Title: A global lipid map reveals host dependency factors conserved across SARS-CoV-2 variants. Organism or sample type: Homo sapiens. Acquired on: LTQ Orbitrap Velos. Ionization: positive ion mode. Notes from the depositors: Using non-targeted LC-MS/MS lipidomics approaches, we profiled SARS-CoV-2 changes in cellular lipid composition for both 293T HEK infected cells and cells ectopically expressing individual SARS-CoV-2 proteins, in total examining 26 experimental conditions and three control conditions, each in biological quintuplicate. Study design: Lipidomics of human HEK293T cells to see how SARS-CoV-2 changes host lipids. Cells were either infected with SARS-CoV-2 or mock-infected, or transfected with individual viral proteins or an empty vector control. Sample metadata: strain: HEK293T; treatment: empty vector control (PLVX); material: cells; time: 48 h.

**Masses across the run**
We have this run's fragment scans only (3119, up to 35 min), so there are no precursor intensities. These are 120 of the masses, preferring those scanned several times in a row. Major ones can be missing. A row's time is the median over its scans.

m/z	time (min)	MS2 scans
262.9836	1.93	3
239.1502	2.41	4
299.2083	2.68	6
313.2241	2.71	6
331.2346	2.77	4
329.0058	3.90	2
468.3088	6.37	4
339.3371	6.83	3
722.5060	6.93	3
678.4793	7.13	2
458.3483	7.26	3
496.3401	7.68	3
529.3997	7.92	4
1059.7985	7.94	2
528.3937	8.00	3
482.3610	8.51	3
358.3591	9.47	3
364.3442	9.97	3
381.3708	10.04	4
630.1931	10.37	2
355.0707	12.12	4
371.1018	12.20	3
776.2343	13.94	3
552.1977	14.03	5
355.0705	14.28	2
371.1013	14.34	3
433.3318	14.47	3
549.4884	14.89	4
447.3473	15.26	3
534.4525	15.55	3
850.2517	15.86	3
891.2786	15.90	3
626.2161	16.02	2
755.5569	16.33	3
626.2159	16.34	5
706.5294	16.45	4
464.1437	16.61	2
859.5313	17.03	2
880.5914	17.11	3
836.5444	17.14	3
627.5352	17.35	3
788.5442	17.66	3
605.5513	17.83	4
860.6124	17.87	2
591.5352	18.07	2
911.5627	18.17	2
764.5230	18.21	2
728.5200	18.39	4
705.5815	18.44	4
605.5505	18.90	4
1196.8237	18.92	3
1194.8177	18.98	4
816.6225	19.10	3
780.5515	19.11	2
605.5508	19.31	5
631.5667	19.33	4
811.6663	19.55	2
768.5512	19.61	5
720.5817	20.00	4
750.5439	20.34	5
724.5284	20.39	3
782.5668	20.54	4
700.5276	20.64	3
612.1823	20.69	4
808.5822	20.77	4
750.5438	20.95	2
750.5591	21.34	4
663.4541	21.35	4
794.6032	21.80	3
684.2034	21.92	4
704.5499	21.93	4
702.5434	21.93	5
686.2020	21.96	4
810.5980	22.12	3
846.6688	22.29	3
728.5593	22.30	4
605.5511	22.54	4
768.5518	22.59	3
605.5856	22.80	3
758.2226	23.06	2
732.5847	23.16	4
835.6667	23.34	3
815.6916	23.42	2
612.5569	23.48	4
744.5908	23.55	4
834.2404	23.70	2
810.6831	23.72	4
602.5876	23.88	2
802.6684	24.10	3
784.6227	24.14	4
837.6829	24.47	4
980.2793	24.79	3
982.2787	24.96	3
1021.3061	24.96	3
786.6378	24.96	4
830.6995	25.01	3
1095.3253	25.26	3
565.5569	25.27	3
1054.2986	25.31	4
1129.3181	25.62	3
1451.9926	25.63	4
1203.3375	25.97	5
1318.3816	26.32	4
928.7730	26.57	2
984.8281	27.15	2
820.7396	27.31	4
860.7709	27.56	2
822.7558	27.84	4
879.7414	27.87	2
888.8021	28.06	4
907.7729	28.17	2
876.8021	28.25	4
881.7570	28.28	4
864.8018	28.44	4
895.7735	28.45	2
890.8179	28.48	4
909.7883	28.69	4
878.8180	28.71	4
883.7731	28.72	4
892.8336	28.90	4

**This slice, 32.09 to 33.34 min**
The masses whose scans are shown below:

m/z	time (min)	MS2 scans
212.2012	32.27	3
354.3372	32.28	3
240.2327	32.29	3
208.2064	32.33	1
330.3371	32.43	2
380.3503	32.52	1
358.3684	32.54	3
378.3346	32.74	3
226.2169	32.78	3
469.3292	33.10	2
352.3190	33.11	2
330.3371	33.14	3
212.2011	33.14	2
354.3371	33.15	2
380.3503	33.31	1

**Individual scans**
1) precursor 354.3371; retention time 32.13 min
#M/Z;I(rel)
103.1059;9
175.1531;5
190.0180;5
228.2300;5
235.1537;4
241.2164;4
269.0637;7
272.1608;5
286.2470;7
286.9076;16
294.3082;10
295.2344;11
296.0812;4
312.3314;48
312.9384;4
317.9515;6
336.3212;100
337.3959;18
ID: Tentative composition C22H44NO2+. Much of the strong signal is not assigned to this ion.

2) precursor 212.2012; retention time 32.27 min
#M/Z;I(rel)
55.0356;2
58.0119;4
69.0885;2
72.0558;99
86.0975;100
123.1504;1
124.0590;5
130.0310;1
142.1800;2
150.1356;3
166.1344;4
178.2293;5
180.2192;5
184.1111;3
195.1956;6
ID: Tentative composition C13H26NO+. This scan alone may not settle the call.
Annotated peaks:
m/z 86.0975 C5H12N+

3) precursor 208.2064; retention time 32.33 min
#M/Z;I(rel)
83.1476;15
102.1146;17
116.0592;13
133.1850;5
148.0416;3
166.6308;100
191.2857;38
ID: Tentative composition C14H26N+. Much of the strong signal is not assigned to this ion.

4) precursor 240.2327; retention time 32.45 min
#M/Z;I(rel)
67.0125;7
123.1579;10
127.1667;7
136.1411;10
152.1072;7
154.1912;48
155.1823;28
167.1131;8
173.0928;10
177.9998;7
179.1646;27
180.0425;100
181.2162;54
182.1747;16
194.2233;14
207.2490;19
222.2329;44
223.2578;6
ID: Tentative composition C15H30NO+. This scan alone may not settle the call. Much of the strong signal is not assigned to this ion.

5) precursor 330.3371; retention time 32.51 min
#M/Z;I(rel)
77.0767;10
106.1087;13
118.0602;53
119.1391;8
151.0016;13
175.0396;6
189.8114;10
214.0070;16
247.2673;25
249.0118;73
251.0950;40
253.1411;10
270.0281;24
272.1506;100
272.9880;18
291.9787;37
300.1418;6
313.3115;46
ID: Ion formula C20H44NO2+; adduct and structure open. Much of the strong signal is not assigned to this ion.

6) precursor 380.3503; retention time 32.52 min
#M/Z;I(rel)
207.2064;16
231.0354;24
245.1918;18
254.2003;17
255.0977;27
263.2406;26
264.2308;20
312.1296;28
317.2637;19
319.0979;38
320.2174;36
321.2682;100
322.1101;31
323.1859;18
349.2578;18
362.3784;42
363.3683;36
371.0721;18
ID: Tentative composition C22H47NNaO2+. This ion alone may not settle the call. Much of the strong signal is not assigned to this ion.

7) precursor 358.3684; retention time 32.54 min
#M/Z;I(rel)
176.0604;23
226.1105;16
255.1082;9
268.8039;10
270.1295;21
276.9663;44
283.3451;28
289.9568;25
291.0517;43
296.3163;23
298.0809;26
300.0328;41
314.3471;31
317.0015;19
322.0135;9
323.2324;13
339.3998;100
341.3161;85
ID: Tentative composition C22H48NO2+. Much of the strong signal is not assigned to this ion.

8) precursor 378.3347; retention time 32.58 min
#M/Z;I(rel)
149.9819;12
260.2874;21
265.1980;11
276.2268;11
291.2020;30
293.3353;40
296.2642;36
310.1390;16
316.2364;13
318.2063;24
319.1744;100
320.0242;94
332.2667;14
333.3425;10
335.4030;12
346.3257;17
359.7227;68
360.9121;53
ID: Ion formula C22H45NNaO2+; adduct and structure open. This ion alone may not settle the call. Much of the strong signal is not assigned to this ion.

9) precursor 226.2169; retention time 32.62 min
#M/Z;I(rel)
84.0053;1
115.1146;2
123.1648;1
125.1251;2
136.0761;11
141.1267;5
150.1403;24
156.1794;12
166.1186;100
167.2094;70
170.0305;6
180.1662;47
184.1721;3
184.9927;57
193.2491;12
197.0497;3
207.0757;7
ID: Tentative composition C14H28NO+. This scan alone may not settle the call. Much of the strong signal is not assigned to this ion.

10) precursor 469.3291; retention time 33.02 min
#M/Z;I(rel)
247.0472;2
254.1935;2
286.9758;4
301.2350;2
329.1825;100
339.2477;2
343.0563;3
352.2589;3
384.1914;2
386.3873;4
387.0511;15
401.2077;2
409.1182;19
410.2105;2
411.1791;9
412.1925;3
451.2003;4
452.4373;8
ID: Tentative composition C28H46NaO4+. This scan alone may not settle the call. Much of the strong signal is not assigned to this ion.

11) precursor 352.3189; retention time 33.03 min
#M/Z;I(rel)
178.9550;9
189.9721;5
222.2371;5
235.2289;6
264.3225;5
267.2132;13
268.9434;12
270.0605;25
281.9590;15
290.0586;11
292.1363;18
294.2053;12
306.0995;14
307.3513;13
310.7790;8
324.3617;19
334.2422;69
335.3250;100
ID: Tentative composition C20H43NNaO2+. This ion alone may not settle the call. Much of the strong signal is not assigned to this ion.

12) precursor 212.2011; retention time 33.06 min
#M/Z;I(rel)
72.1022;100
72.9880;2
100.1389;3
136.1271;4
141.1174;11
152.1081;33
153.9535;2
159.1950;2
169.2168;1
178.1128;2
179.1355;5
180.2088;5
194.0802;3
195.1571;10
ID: Tentative composition C13H26NO+. This scan alone may not settle the call. Much of the strong signal is not assigned to this ion.

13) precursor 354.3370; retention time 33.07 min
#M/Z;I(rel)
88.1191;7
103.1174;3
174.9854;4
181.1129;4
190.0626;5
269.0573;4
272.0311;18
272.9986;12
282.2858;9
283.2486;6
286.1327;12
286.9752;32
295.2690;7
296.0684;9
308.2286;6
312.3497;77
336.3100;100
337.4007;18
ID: Tentative composition C22H44NO2+. This scan alone may not settle the call. Much of the strong signal is not assigned to this ion.

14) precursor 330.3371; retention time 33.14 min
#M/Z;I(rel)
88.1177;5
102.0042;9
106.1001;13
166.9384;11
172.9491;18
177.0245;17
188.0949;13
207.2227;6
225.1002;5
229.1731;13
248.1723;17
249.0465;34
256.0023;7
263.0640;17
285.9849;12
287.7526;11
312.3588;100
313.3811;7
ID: Ion formula C20H44NO2+; adduct and structure open. Much of the strong signal is not assigned to this ion.

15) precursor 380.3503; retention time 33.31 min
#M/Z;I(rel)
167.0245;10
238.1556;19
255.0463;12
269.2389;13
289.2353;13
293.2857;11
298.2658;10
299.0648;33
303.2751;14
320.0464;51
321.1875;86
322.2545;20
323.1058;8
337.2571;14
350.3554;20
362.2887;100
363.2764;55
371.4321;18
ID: Ion formula C22H47NNaO2+; adduct and structure open. This ion alone may not settle the call. Much of the strong signal is not assigned to this ion.

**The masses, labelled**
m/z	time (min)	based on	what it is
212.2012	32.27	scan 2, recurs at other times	tentatively C13H26NO+ (perhaps background, or a peak's tail)
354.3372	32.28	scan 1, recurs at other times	tentatively C22H44NO2+ (the spectrum may be mixed) (perhaps background, or a peak's tail)
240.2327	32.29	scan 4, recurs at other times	tentatively C15H30NO+ (the spectrum may be mixed) (perhaps background, or a peak's tail)
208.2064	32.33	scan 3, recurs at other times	tentatively C14H26N+ (the spectrum may be mixed) (perhaps background, or a peak's tail)
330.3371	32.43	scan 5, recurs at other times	probably C20H44NO2+ (the spectrum may be mixed) (perhaps background, or a peak's tail)
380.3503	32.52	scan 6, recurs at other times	tentatively C22H47NNaO2+ (the spectrum may be mixed) (perhaps background, or a peak's tail)
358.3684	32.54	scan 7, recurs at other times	tentatively C22H48NO2+ (the spectrum may be mixed) (perhaps background, or a peak's tail)
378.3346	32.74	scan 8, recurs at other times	probably C22H45NNaO2+ (the spectrum may be mixed) (perhaps background, or a peak's tail)
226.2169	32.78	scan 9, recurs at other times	tentatively C14H28NO+ (the spectrum may be mixed) (perhaps background, or a peak's tail)
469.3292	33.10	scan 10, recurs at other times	tentatively C28H46NaO4+ (the spectrum may be mixed) (perhaps background, or a peak's tail)
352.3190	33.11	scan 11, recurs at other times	tentatively C20H43NNaO2+ (the spectrum may be mixed) (perhaps background, or a peak's tail)
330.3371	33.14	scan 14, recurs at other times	probably C20H44NO2+ (the spectrum may be mixed) (perhaps background, or a peak's tail)
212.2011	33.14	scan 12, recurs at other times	tentatively C13H26NO+ (the spectrum may be mixed) (perhaps background, or a peak's tail)
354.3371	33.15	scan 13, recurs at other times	tentatively C22H44NO2+ (the spectrum may be mixed) (perhaps background, or a peak's tail)
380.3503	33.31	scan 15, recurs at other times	probably C22H47NNaO2+ (the spectrum may be mixed) (perhaps background, or a peak's tail)